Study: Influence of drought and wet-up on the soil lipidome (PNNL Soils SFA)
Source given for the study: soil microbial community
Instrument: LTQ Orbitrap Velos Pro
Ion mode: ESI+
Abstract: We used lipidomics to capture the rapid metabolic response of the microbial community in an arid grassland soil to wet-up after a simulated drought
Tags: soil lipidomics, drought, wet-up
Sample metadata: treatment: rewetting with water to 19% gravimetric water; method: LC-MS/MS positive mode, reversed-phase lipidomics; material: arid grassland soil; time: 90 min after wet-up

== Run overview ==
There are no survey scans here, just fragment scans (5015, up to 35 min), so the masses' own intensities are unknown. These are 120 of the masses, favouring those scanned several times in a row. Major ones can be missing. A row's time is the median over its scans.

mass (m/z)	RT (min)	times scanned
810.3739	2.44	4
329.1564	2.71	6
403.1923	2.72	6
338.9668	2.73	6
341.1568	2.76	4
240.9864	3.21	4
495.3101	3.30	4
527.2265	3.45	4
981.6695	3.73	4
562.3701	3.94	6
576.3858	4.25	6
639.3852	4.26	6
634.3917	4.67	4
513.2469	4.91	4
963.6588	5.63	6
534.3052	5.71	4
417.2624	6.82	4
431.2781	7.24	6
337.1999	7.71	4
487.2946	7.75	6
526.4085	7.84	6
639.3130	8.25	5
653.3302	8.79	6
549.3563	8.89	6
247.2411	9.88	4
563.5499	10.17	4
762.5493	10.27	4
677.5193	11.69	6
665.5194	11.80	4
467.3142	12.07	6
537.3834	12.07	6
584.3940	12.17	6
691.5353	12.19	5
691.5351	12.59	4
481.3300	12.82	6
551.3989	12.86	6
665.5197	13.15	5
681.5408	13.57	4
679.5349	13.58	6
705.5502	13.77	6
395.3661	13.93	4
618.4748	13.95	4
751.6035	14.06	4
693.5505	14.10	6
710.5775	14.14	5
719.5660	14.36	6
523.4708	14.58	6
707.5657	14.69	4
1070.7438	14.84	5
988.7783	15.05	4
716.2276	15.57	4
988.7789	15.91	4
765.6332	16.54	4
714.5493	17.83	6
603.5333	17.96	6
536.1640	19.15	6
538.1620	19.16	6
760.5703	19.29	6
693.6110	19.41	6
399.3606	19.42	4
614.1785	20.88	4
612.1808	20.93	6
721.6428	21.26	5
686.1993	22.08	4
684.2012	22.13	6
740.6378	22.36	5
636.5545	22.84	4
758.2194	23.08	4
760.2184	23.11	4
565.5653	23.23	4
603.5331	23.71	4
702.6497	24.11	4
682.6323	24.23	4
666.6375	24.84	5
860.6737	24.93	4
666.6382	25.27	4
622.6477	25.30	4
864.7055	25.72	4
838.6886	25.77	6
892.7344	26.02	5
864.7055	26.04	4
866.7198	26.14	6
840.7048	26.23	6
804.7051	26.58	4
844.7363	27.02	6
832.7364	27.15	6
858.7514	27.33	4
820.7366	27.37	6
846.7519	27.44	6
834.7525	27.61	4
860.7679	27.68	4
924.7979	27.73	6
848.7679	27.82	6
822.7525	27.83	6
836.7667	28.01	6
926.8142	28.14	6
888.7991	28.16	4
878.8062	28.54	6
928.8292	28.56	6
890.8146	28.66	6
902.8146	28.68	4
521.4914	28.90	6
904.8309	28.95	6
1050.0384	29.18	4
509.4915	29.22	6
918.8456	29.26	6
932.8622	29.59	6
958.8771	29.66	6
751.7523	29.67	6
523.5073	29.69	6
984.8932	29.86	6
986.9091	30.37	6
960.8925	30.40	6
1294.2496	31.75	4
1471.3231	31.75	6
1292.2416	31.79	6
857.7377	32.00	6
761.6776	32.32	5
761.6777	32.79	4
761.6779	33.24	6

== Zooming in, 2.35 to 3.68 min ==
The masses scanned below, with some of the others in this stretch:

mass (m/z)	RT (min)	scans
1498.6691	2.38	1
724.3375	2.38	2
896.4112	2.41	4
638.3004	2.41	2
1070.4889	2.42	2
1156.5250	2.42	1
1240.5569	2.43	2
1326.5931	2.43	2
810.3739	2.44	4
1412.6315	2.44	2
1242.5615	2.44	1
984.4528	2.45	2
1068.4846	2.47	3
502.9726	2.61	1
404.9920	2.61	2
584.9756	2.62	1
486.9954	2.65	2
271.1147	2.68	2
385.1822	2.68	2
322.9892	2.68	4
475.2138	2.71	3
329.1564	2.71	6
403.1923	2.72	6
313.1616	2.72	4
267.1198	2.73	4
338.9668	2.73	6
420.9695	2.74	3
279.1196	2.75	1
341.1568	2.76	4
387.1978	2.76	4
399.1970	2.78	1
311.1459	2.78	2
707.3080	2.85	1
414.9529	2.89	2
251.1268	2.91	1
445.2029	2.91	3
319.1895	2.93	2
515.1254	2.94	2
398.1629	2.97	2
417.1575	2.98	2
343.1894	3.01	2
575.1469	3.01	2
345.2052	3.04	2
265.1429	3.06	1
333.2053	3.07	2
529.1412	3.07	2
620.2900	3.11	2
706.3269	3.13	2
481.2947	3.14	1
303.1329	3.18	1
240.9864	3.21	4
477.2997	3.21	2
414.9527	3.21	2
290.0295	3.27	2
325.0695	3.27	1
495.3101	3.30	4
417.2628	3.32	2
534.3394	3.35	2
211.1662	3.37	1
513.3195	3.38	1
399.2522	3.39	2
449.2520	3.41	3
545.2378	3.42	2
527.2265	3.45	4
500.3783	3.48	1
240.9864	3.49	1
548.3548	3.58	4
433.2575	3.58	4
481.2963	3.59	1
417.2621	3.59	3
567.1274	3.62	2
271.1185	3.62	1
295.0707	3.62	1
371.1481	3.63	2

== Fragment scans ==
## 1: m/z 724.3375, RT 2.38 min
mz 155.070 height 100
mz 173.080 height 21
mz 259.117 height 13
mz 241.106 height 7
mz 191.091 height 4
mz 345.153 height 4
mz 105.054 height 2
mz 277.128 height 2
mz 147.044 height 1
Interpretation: Peaks explained: 259.117 C12H19O6+, 241.106 C12H17O5+, 191.091 C8H15O5+, 173.080 C8H13O4+, 155.070 C8H11O3+. Ion C32H54NO17+, likely [M+NH4]+ of C32H50O17; structure open. Estimated probability 0.98.
Candidates for C32H50O17 [M+NH4]+, with the chance of each:
  CC(O)CC(=O)OC(C)CC(=O)OC(C)CC(=O)OC(C)CC(=O)OC(C)CC(=O)OC(C)CC(=O)OC(C)CC(=O)OC(C)CC(=O)O (in silico): 0.24
  none of these: 0.76

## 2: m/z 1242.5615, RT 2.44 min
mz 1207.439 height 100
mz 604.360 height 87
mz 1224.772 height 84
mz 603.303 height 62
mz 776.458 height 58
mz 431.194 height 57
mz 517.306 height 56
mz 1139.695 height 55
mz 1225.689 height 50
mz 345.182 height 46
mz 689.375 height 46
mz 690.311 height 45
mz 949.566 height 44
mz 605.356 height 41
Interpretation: Ion formula probably C56H90NO29+. What was isolated is the M+2 isotope of that ion.

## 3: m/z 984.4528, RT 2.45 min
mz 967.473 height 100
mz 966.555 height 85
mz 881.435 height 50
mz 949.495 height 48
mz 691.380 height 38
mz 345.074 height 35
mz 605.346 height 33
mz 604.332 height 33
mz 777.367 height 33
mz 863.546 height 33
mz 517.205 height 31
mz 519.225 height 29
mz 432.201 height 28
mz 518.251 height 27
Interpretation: Ion formula probably C44H72NO23+. What was isolated is the M+2 isotope of that ion.

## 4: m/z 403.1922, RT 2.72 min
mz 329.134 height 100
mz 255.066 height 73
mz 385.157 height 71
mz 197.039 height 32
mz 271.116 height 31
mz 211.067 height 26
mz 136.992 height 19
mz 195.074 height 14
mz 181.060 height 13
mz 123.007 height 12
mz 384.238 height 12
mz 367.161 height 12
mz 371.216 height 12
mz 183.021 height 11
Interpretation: Ion formula probably C17H32NaO9+. This scan alone may not settle the call.

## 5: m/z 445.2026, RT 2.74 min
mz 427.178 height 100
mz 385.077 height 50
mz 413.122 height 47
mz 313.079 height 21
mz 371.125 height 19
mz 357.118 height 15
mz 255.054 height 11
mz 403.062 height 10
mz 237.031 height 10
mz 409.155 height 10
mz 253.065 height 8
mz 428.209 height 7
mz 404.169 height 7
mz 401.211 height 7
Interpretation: Ion formula C19H34NaO10+; adduct and structure open. This scan alone may not settle the call. Much of the strong signal is not assigned to this ion.

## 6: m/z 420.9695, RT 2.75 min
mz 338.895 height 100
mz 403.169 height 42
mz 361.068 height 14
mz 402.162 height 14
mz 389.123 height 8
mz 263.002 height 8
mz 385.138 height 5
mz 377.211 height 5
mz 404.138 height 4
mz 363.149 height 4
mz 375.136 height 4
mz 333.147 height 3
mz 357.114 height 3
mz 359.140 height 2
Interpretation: Likely inorganic or metal-containing ion. This scan alone may not settle the call. Estimated probability 0.78.

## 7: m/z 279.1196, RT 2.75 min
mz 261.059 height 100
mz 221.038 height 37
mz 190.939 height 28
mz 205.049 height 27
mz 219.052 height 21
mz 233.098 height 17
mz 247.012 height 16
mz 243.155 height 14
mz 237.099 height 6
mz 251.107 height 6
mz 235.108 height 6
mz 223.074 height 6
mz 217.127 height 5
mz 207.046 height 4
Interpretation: Ion formula probably C13H20NaO5+. This scan alone may not settle the call. Much of the strong signal is not assigned to this ion.

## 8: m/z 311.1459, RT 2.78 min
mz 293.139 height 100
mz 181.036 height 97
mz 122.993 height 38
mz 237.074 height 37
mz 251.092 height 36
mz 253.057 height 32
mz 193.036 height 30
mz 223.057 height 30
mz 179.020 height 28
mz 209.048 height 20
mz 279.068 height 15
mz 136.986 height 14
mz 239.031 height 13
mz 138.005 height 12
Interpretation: Ion formula probably C14H24NaO6+. This scan alone may not settle the call. Much of the strong signal is not assigned to this ion.

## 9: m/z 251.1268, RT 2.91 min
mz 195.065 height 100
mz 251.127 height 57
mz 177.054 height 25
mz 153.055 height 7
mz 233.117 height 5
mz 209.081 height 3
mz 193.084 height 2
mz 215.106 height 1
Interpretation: Ion formula probably C14H19O4+. This scan alone may not settle the call. Estimated probability 0.84.

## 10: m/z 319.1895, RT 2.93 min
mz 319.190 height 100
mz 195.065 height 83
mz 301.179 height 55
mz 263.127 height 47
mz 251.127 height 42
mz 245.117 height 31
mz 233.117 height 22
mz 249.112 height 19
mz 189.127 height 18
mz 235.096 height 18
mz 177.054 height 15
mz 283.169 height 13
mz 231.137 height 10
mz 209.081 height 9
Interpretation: Assigned ions: 301.179 C19H25O3+, 263.127 C15H19O4+, 195.065 C10H11O4+. Ion formula C19H27O4+; adduct and structure open. Estimated probability 1.00.

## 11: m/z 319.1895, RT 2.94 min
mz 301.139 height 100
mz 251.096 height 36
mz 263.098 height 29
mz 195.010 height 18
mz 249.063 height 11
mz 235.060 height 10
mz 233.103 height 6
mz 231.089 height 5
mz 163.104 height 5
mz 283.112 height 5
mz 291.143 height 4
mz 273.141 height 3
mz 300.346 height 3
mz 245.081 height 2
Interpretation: Ion formula C19H27O4+; adduct and structure open. This scan alone may not settle the call. Much of the strong signal is not assigned to this ion.

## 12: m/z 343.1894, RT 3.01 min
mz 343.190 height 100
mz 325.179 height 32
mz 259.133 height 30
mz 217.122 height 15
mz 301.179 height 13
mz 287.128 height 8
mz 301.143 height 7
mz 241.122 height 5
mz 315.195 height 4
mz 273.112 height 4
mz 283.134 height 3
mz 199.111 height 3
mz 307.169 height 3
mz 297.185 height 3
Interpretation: Ion formula C21H27O4+; adduct and structure open. Estimated probability 0.99.

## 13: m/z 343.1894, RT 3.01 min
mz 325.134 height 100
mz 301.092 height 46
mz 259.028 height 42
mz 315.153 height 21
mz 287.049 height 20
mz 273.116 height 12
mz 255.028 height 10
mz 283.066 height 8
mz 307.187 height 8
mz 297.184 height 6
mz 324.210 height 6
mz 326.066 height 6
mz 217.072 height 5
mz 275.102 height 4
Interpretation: Ion formula C21H27O4+; adduct and structure open. This scan alone may not settle the call. Much of the strong signal is not assigned to this ion.

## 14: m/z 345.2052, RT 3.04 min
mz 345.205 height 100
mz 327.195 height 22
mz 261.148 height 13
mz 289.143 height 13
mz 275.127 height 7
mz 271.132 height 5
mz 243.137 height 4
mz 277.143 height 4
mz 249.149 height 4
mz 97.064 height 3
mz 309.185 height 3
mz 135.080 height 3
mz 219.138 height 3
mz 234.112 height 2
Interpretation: Fragments: 327.195 C21H27O3+, 289.143 C17H21O4+, 275.127 C16H19O4+, 261.148 C16H21O3+. Ion formula C21H29O4+; adduct and structure open. Estimated probability 1.00.

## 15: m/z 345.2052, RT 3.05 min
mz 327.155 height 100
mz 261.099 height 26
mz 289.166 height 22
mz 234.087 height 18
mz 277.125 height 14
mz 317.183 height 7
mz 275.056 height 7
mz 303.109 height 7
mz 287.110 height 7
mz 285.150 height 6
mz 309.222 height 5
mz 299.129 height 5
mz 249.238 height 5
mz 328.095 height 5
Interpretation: Ion formula C21H29O4+; adduct and structure open. This scan alone may not settle the call. Much of the strong signal is not assigned to this ion.

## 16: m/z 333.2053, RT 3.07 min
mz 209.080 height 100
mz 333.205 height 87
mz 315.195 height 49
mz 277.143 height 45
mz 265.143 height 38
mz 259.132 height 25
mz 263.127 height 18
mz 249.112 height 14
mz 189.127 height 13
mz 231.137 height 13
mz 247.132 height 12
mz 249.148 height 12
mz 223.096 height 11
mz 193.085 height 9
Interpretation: Ion formula C20H29O4+; adduct and structure open. Estimated probability 1.00.

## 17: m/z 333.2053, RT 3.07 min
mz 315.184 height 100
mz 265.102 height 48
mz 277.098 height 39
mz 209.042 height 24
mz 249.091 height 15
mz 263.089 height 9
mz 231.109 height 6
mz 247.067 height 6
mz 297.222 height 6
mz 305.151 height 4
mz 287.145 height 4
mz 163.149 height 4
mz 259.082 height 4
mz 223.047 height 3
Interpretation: Ion formula C20H29O4+; adduct and structure open. This scan alone may not settle the call. Much of the strong signal is not assigned to this ion.

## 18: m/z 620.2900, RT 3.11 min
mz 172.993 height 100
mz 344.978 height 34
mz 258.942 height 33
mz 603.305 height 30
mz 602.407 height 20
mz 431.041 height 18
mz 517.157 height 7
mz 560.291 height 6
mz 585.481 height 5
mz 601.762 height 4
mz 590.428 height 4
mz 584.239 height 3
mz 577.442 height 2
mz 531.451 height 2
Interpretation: Ion formula probably C28H46NO14+. This scan alone may not settle the call. Much of the strong signal is not assigned to this ion.

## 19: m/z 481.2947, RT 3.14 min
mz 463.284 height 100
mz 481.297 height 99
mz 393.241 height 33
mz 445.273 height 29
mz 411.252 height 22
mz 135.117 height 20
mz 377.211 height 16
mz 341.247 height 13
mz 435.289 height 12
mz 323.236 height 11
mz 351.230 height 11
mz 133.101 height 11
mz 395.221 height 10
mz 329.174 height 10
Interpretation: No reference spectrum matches. Candidate ion formulas, none certain: C30H41O5+, score 0.89. Under C30H41O5+: fragment formulas: 463.284 C30H39O4+, 393.241 C26H33O3+. Neutral losses: H2O to 463.284, 2 H2O to 445.273, CH2O2 to 435.289.

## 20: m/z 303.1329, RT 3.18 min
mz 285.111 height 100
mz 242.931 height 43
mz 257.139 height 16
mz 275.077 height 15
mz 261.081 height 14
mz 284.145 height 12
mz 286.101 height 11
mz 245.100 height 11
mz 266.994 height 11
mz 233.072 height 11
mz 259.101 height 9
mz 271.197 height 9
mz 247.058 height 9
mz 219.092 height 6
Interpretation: Ion formula probably C16H19N2O4+. This scan alone may not settle the call. Much of the strong signal is not assigned to this ion.

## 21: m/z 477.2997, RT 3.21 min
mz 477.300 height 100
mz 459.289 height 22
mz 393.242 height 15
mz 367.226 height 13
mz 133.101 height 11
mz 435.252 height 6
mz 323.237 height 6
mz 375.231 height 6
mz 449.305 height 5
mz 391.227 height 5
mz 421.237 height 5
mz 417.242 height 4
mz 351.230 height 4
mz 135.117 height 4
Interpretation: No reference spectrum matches. Candidate ion formulas, none certain: C31H41O4+, score 0.87. Neutral losses: H2O to 459.289, CO to 449.305, C3H6 to 435.252, C4H8 to 421.237. Fragments with one fitting formula: 135.117 C10H15+, 133.101 C10H13+.

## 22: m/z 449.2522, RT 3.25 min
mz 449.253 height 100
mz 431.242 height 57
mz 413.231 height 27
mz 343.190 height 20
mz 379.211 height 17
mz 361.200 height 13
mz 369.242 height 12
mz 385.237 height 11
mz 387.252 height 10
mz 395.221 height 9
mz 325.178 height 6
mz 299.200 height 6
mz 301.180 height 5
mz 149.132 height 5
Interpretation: Peaks explained: 431.242 C25H35O6+, 413.231 C25H33O5+, 343.190 C21H27O4+. Ion C25H37O7+, likely [M+H]+ of C25H36O7; structure open. Estimated probability 0.93.

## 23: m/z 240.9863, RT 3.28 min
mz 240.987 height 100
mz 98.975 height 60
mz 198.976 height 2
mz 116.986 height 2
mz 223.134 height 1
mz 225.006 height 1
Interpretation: Likely inorganic or metal-containing ion. Estimated probability 0.80.

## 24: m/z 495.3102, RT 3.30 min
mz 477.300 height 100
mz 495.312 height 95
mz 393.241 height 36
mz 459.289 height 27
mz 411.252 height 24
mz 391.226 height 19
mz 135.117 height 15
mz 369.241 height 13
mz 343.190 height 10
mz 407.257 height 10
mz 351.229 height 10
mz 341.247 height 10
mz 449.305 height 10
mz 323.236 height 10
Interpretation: Ion formula probably C31H43O5+. Another ion of the same compound would help confirm this. Estimated probability 0.72.

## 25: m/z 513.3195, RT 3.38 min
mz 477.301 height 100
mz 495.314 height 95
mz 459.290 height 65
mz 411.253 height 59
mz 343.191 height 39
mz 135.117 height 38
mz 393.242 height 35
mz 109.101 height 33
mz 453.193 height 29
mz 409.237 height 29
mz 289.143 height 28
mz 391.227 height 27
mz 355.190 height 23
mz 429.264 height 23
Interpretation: Peaks explained: 459.290 C31H39O3+, 411.253 C26H35O4+, 343.191 C21H27O4+. Ion C31H45O6+, likely [M+H]+ of C31H44O6; structure open. Estimated probability 0.93.

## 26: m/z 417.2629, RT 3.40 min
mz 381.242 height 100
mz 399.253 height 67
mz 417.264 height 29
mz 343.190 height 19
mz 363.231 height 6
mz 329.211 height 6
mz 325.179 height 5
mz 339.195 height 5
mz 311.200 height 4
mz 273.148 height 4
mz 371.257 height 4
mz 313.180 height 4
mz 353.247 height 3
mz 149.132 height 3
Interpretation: Assigned product ions: 399.253 C25H35O4+, 381.242 C25H33O3+, 363.231 C25H31O2+, 343.190 C21H27O4+. Ion C25H37O5+, likely [M+H]+ of C25H36O5; structure open. Estimated probability 0.95.
Candidates for C25H36O5 [M+H]+, with the chance of each:
  CC(C)=CCC12CC3C(CC(C(C)(C)O)C3(C)C)(C(=O)C(C(=O)C(C)C)C1=O)C2=O: 0.31
  Bipolarin D, CC(C)=CC1CC(C)C2(CCC3(C)CC4C(C(=O)CC4(C)O)C(C(=O)O)=CCC32)O1: 0.03
  none of these: 0.66

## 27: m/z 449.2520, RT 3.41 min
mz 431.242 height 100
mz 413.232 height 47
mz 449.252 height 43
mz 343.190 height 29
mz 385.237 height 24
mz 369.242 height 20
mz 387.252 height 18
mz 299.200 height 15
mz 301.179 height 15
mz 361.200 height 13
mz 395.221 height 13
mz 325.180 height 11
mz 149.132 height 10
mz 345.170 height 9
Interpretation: Assigned ions: 431.242 C25H35O6+, 413.232 C25H33O5+, 385.237 C24H33O4+, 343.190 C21H27O4+. Ion C25H37O7+, likely [M+H]+ of C25H36O7; structure open. Estimated probability 0.95.

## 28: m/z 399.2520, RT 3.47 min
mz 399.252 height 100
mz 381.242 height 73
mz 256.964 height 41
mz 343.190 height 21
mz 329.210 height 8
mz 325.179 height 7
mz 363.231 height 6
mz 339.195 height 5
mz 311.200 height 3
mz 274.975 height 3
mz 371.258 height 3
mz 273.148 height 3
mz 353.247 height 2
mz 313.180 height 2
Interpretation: Comes out with scan 26, and together they fit one molecule, C25H36O5, as [M+H]+ there and [M+H-H2O]+ here. That would make the ion C25H35O4+.
Candidates for C25H34O4 [M+H]+, with the chance of each:
  C=C(C)C1CC23C(=O)C(C(=O)C(C)C)=C(O)C(CC=C(C)C)(CC2C1(C)C)C3=O: 0.14
  CC(C)=CCC1(CC=C(C)C)C(=O)C(C(=O)C(C)C)=C(O)C2=C1OC(C)(C)C=C2: 0.05
  none of these: 0.81

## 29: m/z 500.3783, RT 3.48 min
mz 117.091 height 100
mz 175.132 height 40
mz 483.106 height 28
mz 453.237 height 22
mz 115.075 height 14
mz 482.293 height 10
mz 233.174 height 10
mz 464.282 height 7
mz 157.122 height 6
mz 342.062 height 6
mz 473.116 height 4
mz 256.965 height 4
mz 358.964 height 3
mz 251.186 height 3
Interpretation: Fragment formulas: 233.174 C12H25O4+, 175.132 C9H19O3+, 117.091 C6H13O2+, 115.075 C6H11O2+. Likely PPG (8), CC(O)COC(C)COC(C)COC(C)COC(C)COC(C)COC(C)COC(C)CO (C24H50O9, [M+NH4]+). Estimated probability 0.87.
Candidates for C24H50O9 [M+NH4]+, with the chance of each:
  PPG (8), CC(O)COC(C)COC(C)COC(C)COC(C)COC(C)COC(C)COC(C)CO: 0.87
  none of these: 0.13

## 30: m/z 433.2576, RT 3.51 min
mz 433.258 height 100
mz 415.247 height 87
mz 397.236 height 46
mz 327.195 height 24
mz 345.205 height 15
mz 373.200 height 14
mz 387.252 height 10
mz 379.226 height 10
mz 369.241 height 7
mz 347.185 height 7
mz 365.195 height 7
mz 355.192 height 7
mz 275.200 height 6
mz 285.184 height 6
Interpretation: Fragments: 415.247 C25H35O5+, 397.236 C25H33O4+, 345.205 C21H29O4+, 327.195 C21H27O3+. Ion formula C25H37O6+; adduct and structure open. Estimated probability 0.99.

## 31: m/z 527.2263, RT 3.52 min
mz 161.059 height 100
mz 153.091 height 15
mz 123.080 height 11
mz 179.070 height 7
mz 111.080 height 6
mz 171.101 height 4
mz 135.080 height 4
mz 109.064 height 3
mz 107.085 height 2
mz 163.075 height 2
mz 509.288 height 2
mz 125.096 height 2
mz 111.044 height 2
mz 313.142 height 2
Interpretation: Peaks explained: 179.070 C10H11O3+, 171.101 C9H15O3+, 161.059 C10H9O2+, 153.091 C9H13O2+, 123.080 C8H11O+, 111.080 C7H11O+. Formula only (level 4): ion C29H35O9+; adduct uncertain.

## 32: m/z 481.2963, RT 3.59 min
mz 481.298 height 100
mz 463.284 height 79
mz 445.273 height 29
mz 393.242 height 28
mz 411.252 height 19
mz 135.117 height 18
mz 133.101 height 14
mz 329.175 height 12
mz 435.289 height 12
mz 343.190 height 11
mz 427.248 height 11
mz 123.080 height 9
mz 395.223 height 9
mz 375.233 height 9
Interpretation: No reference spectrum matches. Formula: undetermined. Fragments with one fitting formula: 135.117 C10H15+, 133.101 C10H13+, 123.080 C8H11O+.

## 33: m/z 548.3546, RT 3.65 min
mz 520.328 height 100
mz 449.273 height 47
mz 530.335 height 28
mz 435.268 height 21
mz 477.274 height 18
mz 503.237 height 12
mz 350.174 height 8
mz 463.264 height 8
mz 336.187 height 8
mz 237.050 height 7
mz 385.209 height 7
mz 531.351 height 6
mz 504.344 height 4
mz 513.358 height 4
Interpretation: Ion formula probably C27H46N7O5+. This scan alone may not settle the call.

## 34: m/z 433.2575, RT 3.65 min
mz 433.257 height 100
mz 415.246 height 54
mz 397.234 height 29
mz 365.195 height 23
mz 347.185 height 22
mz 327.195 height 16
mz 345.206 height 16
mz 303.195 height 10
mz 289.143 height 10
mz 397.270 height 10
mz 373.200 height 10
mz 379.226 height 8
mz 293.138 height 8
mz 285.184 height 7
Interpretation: Assigned ions: 415.246 C25H35O5+, 365.195 C20H29O6+, 347.185 C20H27O5+. Ion C25H37O6+, likely [M+H]+ of C25H36O6; structure open. Estimated probability 0.92.
Candidates for C25H36O6 [M+H]+, with the chance of each:
  Colupdox a, CC(C)=CCC12CC(C(C)(C)O)OC1=C(CC1OC1(C)C)C(O)=C(C(=O)C(C)C)C2=O: 0.24
  none of these: 0.76

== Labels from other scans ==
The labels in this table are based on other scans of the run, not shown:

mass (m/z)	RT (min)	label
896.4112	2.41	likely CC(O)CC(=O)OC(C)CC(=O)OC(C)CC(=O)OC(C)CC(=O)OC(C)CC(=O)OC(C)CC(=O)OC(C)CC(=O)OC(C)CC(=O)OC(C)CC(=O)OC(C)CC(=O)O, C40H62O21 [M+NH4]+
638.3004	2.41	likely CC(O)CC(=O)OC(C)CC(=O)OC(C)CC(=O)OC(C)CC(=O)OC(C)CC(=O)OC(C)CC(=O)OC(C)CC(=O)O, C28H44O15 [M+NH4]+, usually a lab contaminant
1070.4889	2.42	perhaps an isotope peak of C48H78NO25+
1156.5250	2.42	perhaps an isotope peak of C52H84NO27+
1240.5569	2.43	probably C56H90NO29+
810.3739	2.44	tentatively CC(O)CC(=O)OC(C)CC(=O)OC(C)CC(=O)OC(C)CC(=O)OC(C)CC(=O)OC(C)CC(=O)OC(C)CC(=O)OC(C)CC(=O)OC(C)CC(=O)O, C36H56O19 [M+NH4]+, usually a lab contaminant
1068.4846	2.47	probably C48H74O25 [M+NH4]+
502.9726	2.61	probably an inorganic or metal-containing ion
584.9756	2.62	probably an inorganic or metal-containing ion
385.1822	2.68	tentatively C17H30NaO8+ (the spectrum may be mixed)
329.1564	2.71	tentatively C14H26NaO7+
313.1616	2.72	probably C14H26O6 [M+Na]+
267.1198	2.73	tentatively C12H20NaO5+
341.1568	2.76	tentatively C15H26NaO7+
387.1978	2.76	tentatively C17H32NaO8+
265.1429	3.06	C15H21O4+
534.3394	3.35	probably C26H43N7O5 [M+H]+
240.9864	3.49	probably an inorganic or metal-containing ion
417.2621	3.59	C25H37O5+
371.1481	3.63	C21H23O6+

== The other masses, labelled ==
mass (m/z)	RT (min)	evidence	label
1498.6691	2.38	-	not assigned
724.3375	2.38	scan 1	probably C32H50O17 [M+NH4]+
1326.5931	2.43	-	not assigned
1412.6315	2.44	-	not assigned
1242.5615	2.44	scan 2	perhaps an isotope peak of C56H90NO29+
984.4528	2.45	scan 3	perhaps an isotope peak of C44H72NO23+
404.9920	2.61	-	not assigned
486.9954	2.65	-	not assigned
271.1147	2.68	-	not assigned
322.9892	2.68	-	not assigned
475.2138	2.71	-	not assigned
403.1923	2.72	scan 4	tentatively C17H32NaO9+
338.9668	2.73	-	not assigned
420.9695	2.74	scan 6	probably an inorganic or metal-containing ion
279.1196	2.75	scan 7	tentatively C13H20NaO5+ (the spectrum may be mixed)
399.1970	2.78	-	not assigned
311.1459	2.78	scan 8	tentatively C14H24NaO6+ (the spectrum may be mixed)
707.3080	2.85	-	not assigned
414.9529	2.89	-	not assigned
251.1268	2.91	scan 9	tentatively C14H19O4+
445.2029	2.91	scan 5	probably C19H34NaO10+ (the spectrum may be mixed)
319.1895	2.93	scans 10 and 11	C19H27O4+
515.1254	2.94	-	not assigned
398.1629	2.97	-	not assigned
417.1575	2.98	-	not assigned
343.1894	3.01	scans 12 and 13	C21H27O4+
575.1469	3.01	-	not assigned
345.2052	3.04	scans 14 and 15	C21H29O4+
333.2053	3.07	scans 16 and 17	C20H29O4+
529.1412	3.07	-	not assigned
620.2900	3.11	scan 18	tentatively C28H46NO14+ (the spectrum may be mixed)
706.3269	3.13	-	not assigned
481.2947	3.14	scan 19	not assigned
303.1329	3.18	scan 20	tentatively C16H19N2O4+ (the spectrum may be mixed)
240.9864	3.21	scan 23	probably an inorganic or metal-containing ion
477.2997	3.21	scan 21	not assigned
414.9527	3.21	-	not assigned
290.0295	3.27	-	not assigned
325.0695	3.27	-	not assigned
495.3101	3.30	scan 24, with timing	probably [M+H-H2O]+ of the molecule that gives 513.3195 (C31H44O6)
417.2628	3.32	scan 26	probably C25H36O5 [M+H]+
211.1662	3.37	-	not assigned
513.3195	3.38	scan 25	probably C31H44O6 [M+H]+
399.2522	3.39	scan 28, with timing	probably [M+H-H2O]+ of the molecule that gives 417.2628 (C25H36O5)
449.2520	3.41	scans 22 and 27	probably C25H36O7 [M+H]+
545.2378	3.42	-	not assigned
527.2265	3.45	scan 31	C29H35O9+
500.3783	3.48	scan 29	likely PPG (8), C24H50O9 [M+NH4]+, usually a lab contaminant
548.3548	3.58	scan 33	tentatively C27H46N7O5+
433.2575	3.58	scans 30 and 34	probably C25H36O6 [M+H]+
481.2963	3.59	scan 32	not assigned
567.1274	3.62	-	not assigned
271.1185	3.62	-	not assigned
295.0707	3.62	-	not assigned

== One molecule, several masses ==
- At 3.32 min, 2 masses probably come from one molecule, C25H36O5: 417.2628 [M+H]+ and 399.2522 [M+H-H2O]+.
- At 3.38 min, 2 masses probably come from one molecule, C31H44O6: 513.3195 [M+H]+ and 495.3101 [M+H-H2O]+.